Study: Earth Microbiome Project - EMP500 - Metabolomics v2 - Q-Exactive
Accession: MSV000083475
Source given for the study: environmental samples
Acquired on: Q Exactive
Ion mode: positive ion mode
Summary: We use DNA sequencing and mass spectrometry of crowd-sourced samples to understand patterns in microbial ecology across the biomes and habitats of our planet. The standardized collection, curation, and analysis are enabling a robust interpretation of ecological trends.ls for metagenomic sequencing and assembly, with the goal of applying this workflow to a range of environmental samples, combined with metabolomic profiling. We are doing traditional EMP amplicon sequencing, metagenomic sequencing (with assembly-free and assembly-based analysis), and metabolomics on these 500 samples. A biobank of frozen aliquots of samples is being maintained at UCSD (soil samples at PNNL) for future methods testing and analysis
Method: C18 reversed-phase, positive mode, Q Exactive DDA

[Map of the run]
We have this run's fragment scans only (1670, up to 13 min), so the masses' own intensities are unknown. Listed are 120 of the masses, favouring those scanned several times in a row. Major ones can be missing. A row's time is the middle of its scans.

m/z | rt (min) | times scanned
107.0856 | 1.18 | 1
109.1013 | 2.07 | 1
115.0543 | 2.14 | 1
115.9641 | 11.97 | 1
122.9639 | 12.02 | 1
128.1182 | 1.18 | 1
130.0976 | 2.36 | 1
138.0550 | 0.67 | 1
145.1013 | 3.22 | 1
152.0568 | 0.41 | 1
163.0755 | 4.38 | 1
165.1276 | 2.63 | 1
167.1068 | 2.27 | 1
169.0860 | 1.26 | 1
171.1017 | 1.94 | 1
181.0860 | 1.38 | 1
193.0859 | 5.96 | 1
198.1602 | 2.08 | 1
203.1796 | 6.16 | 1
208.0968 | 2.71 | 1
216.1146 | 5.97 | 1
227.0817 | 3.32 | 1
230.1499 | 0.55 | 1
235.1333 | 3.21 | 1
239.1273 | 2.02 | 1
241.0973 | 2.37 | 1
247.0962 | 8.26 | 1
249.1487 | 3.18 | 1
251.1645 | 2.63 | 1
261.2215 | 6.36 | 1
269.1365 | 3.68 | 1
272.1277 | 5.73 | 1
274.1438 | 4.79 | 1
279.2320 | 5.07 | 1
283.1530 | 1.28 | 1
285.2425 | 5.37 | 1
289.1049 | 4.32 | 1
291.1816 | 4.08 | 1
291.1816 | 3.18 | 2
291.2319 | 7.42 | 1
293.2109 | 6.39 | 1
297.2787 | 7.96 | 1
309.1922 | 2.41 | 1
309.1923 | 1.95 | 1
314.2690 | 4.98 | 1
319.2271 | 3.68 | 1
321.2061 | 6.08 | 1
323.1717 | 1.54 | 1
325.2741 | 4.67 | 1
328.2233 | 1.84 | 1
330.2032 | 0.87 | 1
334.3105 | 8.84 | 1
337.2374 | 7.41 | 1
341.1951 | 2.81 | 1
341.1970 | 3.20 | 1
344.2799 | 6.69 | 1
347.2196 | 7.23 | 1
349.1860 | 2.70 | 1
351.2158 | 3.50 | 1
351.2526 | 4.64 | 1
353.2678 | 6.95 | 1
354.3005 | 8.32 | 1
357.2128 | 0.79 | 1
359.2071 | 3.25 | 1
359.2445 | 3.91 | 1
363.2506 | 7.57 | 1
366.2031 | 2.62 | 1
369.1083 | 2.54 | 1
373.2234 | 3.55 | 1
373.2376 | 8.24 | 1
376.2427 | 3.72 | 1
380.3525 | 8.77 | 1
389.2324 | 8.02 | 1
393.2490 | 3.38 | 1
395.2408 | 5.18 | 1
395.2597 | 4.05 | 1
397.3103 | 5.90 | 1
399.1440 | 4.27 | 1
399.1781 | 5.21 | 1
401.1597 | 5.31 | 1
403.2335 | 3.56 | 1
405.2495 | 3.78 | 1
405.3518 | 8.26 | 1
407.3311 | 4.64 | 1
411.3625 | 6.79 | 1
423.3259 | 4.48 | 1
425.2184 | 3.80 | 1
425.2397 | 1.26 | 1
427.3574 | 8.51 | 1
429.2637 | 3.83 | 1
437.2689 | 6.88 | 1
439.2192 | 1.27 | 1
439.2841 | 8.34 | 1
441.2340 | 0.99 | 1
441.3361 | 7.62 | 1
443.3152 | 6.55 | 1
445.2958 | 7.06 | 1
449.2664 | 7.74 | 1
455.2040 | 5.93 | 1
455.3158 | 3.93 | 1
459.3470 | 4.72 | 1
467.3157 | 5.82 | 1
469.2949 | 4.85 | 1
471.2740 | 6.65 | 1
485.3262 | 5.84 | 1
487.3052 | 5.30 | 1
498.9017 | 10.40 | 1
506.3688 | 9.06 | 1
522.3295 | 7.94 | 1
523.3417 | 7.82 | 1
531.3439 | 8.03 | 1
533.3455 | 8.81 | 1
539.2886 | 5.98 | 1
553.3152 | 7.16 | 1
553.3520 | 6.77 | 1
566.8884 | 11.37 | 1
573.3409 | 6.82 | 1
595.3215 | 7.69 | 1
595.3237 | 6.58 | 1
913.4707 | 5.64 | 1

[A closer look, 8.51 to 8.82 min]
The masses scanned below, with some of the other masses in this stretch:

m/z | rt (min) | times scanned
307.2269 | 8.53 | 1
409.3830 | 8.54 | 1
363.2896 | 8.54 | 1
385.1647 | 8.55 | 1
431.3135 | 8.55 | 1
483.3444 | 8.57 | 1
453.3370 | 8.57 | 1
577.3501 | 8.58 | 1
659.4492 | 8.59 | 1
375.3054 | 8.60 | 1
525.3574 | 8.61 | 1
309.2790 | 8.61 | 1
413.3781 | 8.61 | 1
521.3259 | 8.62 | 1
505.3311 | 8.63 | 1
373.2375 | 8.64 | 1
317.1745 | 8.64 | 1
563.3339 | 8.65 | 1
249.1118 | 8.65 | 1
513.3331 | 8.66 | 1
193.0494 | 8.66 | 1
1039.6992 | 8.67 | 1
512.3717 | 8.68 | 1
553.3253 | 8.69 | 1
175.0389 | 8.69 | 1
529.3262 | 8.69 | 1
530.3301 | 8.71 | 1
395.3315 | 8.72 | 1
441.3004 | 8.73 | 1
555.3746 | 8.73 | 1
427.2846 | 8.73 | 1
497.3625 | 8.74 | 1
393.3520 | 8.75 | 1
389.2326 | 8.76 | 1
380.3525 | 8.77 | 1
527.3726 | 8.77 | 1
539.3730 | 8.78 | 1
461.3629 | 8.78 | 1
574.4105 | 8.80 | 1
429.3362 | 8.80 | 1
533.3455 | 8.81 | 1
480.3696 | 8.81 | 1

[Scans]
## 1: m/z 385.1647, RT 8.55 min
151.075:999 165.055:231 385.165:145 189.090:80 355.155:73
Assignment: Ion formula C22H25O6+; adduct and structure open. Estimated probability 0.99.
Fragment ions: 151.075: C9H11O2+; 165.055: C9H9O3+; 189.090: C12H13O2+ loss of C10H12O4; 355.155: C21H23O5+ loss of CH2O; 385.165: C22H25O6+ precursor

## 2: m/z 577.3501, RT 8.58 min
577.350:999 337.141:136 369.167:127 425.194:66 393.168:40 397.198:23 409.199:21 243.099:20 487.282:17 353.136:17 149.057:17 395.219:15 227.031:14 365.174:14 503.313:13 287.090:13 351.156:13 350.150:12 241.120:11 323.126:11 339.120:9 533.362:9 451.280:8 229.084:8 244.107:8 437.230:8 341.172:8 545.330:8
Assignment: Best ion formula, uncertain: C34H50NaO6+. Another ion of the same compound would help confirm this. Estimated probability 0.60.
Fragment ions: 149.057: C7H10NaO2+; 227.031: C11H8NaO4+; 229.084: C12H14NaO3+; 241.120: C14H18NaO2+; 243.099: C13H16NaO3+; 323.126: C18H20NaO4+; 337.141: C19H22NaO4+; 339.120: C18H20NaO5+; 341.172: C19H26NaO4+; 351.156: C20H24NaO4+; 353.136: C19H22NaO5+; 365.174: C23H25O4+; 369.167: C20H26NaO5+; 393.168: C22H26NaO5+ loss of C12H24O; 395.219: C23H32NaO4+ loss of C11H18O2; 397.198: C22H30NaO5+ loss of C12H20O; 409.199: C23H30NaO5+ loss of C11H20O; 425.194: C23H30NaO6+ loss of C11H20; 437.230: C25H34NaO5+ loss of C9H16O; 487.282: C30H40NaO4+ loss of C4H10O2; 503.313: C31H44NaO4+ loss of C3H6O2; 533.362: C33H50NaO4+ loss of CO2; 577.350: C34H50NaO6+ precursor

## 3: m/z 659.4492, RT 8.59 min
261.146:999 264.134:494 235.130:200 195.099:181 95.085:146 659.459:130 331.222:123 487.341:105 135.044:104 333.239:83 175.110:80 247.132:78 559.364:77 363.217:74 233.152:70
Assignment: Small ions: 95.085 C7H11+.

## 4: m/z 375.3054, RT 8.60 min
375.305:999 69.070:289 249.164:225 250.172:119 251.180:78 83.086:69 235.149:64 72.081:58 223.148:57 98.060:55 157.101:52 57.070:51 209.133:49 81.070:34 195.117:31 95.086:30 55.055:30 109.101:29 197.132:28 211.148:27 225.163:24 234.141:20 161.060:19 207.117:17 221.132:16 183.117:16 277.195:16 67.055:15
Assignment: Ion formula C28H39+; adduct and structure open. Estimated probability 1.00.
Fragment ions: 55.055: C4H7+; 57.070: C4H9+; 67.055: C5H7+; 69.070: C5H9+; 81.070: C6H9+; 83.086: C6H11+; 95.086: C7H11+; 109.101: C8H13+; 157.101: C12H13+; 183.117: C14H15+ loss of C14H24; 195.117: C15H15+ loss of C13H24; 197.132: C15H17+ loss of C13H22; 207.117: C16H15+ loss of C12H24; 209.133: C16H17+ loss of C12H22; 211.148: C16H19+ loss of C12H20; 221.132: C17H17+ loss of C11H22; 223.148: C17H19+ loss of C11H20; 225.163: C17H21+ loss of C11H18; 235.149: C18H19+ loss of C10H20; 249.164: C19H21+ loss of C9H18; 250.172: C19H22+•; 251.180: C19H23+ loss of C9H16; 277.195: C21H25+ loss of C7H14; 375.305: C28H39+ precursor

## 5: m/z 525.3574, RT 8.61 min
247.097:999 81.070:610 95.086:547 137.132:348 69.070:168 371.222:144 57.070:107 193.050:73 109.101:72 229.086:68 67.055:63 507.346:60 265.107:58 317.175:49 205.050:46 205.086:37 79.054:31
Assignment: Best ion formula, uncertain: C33H49O5+. Estimated probability 0.53.
Fragment ions: 57.070: C4H9+; 67.055: C5H7+; 69.070: C5H9+; 81.070: C6H9+; 95.086: C7H11+; 109.101: C8H13+; 137.132: C10H17+; 193.050: C10H9O4+; 205.050: C11H9O4+; 229.086: C14H13O3+; 247.097: C14H15O4+; 265.107: C14H17O5+; 317.175: C19H25O4+; 371.222: C23H31O4+ loss of C10H18O; 507.346: C33H47O4+ loss of H2O

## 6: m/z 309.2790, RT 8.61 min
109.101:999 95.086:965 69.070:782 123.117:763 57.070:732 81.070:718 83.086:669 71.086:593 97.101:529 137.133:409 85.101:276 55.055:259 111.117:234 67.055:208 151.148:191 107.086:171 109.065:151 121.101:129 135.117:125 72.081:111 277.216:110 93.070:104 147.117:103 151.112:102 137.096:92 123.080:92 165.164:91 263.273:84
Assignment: Ion formula C20H37O2+; adduct and structure open. Estimated probability 1.00. Likely class: Fatty Acyls.
Fragment ions: 55.055: C4H7+; 57.070: C4H9+; 67.055: C5H7+; 69.070: C5H9+; 71.086: C5H11+; 81.070: C6H9+; 83.086: C6H11+; 85.101: C6H13+; 93.070: C7H9+; 95.086: C7H11+; 97.101: C7H13+; 107.086: C8H11+; 109.065: C7H9O+; 109.101: C8H13+; 111.117: C8H15+ loss of C12H22O2; 123.080: C8H11O+ loss of C12H26O; 137.096: C9H13O+ loss of C11H24O; 137.133: C10H17+ loss of C10H20O2; 151.112: C10H15O+ loss of C10H22O; 151.148: C11H19+ loss of C9H18O2; 165.164: C12H21+ loss of C8H16O2; 263.273: C19H35+ loss of CH2O2

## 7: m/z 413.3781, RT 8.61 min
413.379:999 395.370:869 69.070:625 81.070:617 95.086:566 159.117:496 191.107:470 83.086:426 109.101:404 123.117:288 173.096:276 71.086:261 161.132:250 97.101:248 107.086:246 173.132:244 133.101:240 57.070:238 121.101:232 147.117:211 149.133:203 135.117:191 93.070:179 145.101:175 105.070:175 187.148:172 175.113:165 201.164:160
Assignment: Ion formula C29H49O+; adduct and structure open. Estimated probability 0.99. Likely class: Steroids and steroid derivatives.
Candidates for C29H52O3 [M+H-2H2O]+, with the chance of each: CCC(CCC(C)C1CCC2C3CC(O)C4(O)CC(O)CCC4(C)C3CCC12C)C(C)C (0.06); CCC(CCC(C)C1CCC2C3C(O)CC4(O)CC(O)CCC4(C)C3CCC12C)C(C)C (0.04); something else (0.90)
Fragment ions: 57.070: C4H9+; 69.070: C5H9+; 71.086: C5H11+; 81.070: C6H9+; 83.086: C6H11+; 93.070: C7H9+; 95.086: C7H11+; 97.101: C7H13+; 105.070: C8H9+; 107.086: C8H11+; 109.101: C8H13+; 145.101: C11H13+; 149.133: C11H17+; 159.117: C12H15+; 161.132: C12H17+; 173.096: C12H13O+; 173.132: C13H17+; 175.113: C12H15O+; 187.148: C14H19+; 201.164: C15H21+; 413.379: C29H49O+ precursor

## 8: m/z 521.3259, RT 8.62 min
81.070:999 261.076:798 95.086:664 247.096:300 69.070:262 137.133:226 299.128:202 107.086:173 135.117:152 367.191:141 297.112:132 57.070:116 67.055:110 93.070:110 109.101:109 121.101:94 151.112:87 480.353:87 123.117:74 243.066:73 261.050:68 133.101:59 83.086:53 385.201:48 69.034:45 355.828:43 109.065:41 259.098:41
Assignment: Best ion formula, uncertain: C31H46NaO5+. Another ion of the same compound would help confirm this. Estimated probability 0.69.
Fragment ions: 57.070: C4H9+; 67.055: C5H7+; 69.034: C4H5O+; 69.070: C5H9+; 81.070: C6H9+; 83.086: C6H11+; 93.070: C7H9+; 95.086: C7H11+; 107.086: C8H11+; 109.065: C7H9O+; 109.101: C8H13+; 137.133: C10H17+; 151.112: C10H15O+; 243.066: C14H11O4+; 247.096: C14H15O4+; 261.076: C14H13O5+; 297.112: C18H17O4+; 299.128: C18H19O4+; 367.191: C23H27O4+; 385.201: C23H29O5+ loss of C8H17Na

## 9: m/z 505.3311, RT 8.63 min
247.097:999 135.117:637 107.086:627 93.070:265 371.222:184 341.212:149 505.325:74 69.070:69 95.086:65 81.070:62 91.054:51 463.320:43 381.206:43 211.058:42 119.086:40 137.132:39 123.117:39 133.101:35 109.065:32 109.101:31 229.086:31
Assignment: Level 4: C33H45O4+.
Fragment ions: 69.070: C5H9+; 81.070: C6H9+; 91.054: C7H7+; 93.070: C7H9+; 95.086: C7H11+; 107.086: C8H11+; 119.086: C9H11+; 247.097: C14H15O4+; 341.212: C22H29O3+ loss of C11H16O; 371.222: C23H31O4+ loss of C10H14; 381.206: C24H29O4+ loss of C9H16; 463.320: C31H43O3+ loss of C2H2O

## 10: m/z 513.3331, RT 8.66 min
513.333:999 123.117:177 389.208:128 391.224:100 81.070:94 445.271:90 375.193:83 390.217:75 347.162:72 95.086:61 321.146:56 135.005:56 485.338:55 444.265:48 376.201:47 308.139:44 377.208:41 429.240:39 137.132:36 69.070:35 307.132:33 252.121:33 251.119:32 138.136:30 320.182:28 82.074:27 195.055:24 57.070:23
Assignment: Candidate ion formulas, none certain: C28H50O6P+ 0.14. Losses from the precursor: CO to 485.338, C5H8 to 445.271. Small ions: 137.132 C10H17+, 95.086 C7H11+, 81.070 C6H9+, 69.070 C5H9+, 57.070 C4H9+.

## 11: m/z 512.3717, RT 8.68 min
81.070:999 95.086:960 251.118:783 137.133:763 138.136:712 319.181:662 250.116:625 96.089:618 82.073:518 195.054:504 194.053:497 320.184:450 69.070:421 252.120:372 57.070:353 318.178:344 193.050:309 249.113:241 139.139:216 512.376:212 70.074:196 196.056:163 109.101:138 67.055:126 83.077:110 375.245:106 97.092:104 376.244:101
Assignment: Small ions: 137.133 C10H17+, 109.101 C8H13+, 95.086 C7H11+, 81.070 C6H9+, 69.070 C5H9+, 67.055 C5H7+, 57.070 C4H9+.

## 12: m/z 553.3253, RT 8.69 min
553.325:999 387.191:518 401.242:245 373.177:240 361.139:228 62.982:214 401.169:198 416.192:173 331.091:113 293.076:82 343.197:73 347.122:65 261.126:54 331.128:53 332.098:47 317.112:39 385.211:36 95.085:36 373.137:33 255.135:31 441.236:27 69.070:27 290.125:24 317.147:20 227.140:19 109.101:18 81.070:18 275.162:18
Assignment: Candidate ion formulas, none certain: C30H46N2NaO6+ 0.10. Small ions: 95.085 C7H11+, 69.070 C5H9+.

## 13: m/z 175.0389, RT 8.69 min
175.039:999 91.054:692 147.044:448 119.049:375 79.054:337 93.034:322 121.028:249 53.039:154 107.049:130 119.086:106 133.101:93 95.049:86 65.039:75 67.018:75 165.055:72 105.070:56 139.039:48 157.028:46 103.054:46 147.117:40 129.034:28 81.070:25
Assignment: Ion formula C10H7O3+; adduct and structure open. Estimated probability 0.99.
Fragment ions: 67.018: C4H3O+ loss of C6H4O2; 91.054: C7H7+ loss of C3O3; 93.034: C6H5O+ loss of C4H2O2; 103.054: C8H7+ loss of C2O3; 119.049: C8H7O+ loss of C2O2; 121.028: C7H5O2+ loss of C3H2O; 129.034: C9H5O+ loss of CH2O2; 147.044: C9H7O2+ loss of CO; 175.039: C10H7O3+ precursor

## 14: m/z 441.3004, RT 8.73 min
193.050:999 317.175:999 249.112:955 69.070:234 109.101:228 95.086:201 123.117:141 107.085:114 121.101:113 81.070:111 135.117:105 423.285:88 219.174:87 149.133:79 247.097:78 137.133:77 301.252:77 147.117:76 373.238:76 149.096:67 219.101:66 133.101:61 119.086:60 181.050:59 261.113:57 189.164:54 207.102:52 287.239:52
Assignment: Ion formula C28H41O4+; adduct and structure open. Estimated probability 0.94.
Fragment ions: 69.070: C5H9+; 81.070: C6H9+; 95.086: C7H11+; 107.085: C8H11+; 109.101: C8H13+; 119.086: C9H11+; 137.133: C10H17+; 149.096: C10H13O+; 149.133: C11H17+; 181.050: C9H9O4+; 189.164: C14H21+; 193.050: C10H9O4+; 207.102: C12H15O3+; 219.101: C13H15O3+; 219.174: C15H23O+; 247.097: C14H15O4+ loss of C14H26; 249.112: C14H17O4+ loss of C14H24; 261.113: C15H17O4+ loss of C13H24; 301.252: C21H33O+ loss of C7H8O3; 317.175: C19H25O4+ loss of C9H16; 373.238: C23H33O4+ loss of C5H8

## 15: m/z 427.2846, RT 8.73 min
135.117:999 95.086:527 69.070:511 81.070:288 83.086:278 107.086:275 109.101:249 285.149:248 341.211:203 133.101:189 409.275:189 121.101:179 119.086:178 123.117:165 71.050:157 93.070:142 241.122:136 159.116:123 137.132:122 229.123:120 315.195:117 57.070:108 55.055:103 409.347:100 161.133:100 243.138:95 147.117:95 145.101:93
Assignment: Best ion formula, uncertain: C27H39O4+. Estimated probability 0.70.
Fragment ions: 55.055: C4H7+; 57.070: C4H9+; 69.070: C5H9+; 71.050: C4H7O+; 81.070: C6H9+; 83.086: C6H11+; 93.070: C7H9+; 95.086: C7H11+; 107.086: C8H11+; 109.101: C8H13+; 119.086: C9H11+; 137.132: C10H17+; 145.101: C11H13+; 159.116: C12H15+; 161.133: C12H17+; 229.123: C15H17O2+ loss of C12H22O2; 241.122: C16H17O2+ loss of C11H22O2; 243.138: C16H19O2+ loss of C11H20O2; 285.149: C18H21O3+ loss of C9H18O; 315.195: C20H27O3+ loss of C7H12O; 341.211: C22H29O3+ loss of C5H10O; 409.275: C27H37O3+ loss of H2O

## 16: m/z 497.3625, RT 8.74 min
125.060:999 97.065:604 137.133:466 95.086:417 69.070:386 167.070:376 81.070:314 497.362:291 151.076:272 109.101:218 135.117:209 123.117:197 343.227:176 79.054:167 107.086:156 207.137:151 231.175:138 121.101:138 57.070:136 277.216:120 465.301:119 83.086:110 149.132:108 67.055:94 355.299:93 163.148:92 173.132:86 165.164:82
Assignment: Ion formula C32H49O4+; adduct and structure open. Estimated probability 0.97.
Fragment ions: 57.070: C4H9+; 67.055: C5H7+; 69.070: C5H9+; 79.054: C6H7+; 81.070: C6H9+; 83.086: C6H11+; 95.086: C7H11+; 97.065: C6H9O+; 107.086: C8H11+; 109.101: C8H13+; 125.060: C7H9O2+; 137.133: C10H17+; 149.132: C11H17+; 151.076: C9H11O2+; 163.148: C12H19+; 165.164: C12H21+; 167.070: C9H11O3+; 173.132: C13H17+; 207.137: C13H19O2+; 231.175: C16H23O+; 277.216: C18H29O2+; 343.227: C22H31O3+ loss of C10H18O; 355.299: C25H39O+ loss of C7H10O3; 497.362: C32H49O4+ precursor

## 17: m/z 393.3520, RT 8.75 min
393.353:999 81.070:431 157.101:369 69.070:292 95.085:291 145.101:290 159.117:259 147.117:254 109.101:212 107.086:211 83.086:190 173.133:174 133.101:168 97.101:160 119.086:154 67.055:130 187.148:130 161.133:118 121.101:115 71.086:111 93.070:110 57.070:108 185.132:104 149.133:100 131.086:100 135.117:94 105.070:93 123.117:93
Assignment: Best ion formula, uncertain: C29H45+. Estimated probability 0.77.
Fragment ions: 57.070: C4H9+; 67.055: C5H7+; 69.070: C5H9+; 71.086: C5H11+; 81.070: C6H9+; 83.086: C6H11+; 93.070: C7H9+; 95.085: C7H11+; 97.101: C7H13+; 105.070: C8H9+; 107.086: C8H11+; 109.101: C8H13+; 119.086: C9H11+; 131.086: C10H11+; 145.101: C11H13+; 149.133: C11H17+; 157.101: C12H13+; 159.117: C12H15+; 161.133: C12H17+; 173.133: C13H17+; 185.132: C14H17+; 187.148: C14H19+; 393.353: C29H45+ precursor

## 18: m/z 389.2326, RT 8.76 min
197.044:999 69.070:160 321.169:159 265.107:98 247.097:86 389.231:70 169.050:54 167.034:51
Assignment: Ion formula C23H33O5+; adduct and structure open. Estimated probability 0.98.
Fragment ions: 69.070: C5H9+; 167.034: C8H7O4+; 169.050: C8H9O4+; 197.044: C9H9O5+ loss of C14H24; 247.097: C14H15O4+ loss of C9H18O; 265.107: C14H17O5+ loss of C9H16; 321.169: C18H25O5+ loss of C5H8; 389.231: C23H33O5+ precursor

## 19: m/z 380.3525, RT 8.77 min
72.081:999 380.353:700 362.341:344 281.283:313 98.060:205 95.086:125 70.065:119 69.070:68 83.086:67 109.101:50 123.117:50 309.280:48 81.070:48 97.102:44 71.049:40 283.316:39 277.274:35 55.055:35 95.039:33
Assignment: Tentatively the lipid FA 20:1;O amide of pyrrolidine (C24H45NO2, [M+H]+). Estimated probability 0.69.
Fragment ions: 69.070: C5H9+; 70.065: C4H8N+; 72.081: C4H10N+; 81.070: C6H9+; 83.086: C6H11+; 95.086: C7H11+; 97.102: C7H13+; 98.060: C5H8NO+; 109.101: C8H13+; 281.283: C19H37O+ loss of C5H9NO; 362.341: C24H44NO+ loss of H2O; 380.353: C24H46NO2+ precursor

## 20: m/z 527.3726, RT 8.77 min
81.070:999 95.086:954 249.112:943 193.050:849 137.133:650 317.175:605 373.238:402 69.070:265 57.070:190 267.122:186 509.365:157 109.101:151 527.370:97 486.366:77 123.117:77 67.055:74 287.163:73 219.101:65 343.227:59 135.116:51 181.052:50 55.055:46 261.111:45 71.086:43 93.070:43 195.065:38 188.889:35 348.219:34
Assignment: Best ion formula, uncertain: C33H51O5+. Another ion of the same compound would help confirm this. Estimated probability 0.57.
Fragment ions: 55.055: C4H7+; 57.070: C4H9+; 67.055: C5H7+; 69.070: C5H9+; 71.086: C5H11+; 81.070: C6H9+; 93.070: C7H9+; 95.086: C7H11+; 109.101: C8H13+; 137.133: C10H17+; 193.050: C10H9O4+; 249.112: C14H17O4+; 267.122: C14H19O5+; 317.175: C19H25O4+; 343.227: C22H31O3+ loss of C11H20O2; 373.238: C23H33O4+ loss of C10H18O; 527.370: C33H51O5+ precursor

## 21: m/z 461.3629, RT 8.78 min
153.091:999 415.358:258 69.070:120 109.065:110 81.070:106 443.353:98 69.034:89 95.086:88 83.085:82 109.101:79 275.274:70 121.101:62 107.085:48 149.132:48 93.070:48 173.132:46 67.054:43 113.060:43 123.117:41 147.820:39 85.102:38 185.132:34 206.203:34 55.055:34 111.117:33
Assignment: Ion formula C29H49O4+; adduct and structure open. Estimated probability 0.99.
Fragment ions: 67.054: C5H7+; 69.034: C4H5O+; 69.070: C5H9+; 81.070: C6H9+; 83.085: C6H11+; 93.070: C7H9+; 95.086: C7H11+; 107.085: C8H11+; 109.065: C7H9O+; 109.101: C8H13+; 113.060: C6H9O2+; 149.132: C11H17+; 153.091: C9H13O2+; 173.132: C13H17+; 275.274: C20H35+ loss of C9H14O4; 415.358: C28H47O2+ loss of CH2O2; 443.353: C29H47O3+ loss of H2O

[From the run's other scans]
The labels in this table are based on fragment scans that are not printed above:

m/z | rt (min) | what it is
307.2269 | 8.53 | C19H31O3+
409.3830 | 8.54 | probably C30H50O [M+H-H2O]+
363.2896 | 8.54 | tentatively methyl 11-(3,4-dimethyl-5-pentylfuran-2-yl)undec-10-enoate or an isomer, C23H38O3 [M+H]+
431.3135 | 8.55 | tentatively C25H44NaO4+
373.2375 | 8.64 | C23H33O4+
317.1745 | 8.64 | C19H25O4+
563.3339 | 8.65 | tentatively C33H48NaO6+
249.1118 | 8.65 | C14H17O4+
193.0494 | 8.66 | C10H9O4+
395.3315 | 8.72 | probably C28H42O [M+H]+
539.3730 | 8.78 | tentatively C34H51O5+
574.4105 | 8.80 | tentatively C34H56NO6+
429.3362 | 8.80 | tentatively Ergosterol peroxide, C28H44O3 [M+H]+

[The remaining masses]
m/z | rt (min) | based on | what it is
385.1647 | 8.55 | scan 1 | C22H25O6+
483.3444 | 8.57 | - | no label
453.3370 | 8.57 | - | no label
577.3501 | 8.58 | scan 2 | tentatively C34H50NaO6+
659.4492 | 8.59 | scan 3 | no label
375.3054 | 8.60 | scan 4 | C28H39+
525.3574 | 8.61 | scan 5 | tentatively C33H49O5+
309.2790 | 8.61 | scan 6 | C20H37O2+
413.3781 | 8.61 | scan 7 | C29H49O+
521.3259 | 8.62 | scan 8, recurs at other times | tentatively C31H46NaO5+ (perhaps background, or a peak's tail)
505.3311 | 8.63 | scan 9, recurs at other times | C33H45O4+ (perhaps background, or a peak's tail)
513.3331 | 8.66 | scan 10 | no label
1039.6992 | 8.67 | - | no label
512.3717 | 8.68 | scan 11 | no label
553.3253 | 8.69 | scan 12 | no label
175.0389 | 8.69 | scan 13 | C10H7O3+
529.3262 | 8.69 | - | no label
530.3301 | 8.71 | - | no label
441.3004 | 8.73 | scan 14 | C28H41O4+
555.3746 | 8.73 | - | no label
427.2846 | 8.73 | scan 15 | tentatively C27H39O4+
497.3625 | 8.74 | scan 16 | C32H49O4+
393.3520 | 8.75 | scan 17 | tentatively C29H45+
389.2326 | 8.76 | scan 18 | C23H33O5+
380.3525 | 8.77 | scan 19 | tentatively FA 20:1;O amide of pyrrolidine, C24H45NO2 [M+H]+
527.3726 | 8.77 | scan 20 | tentatively C33H51O5+
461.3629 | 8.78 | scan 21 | C29H49O4+
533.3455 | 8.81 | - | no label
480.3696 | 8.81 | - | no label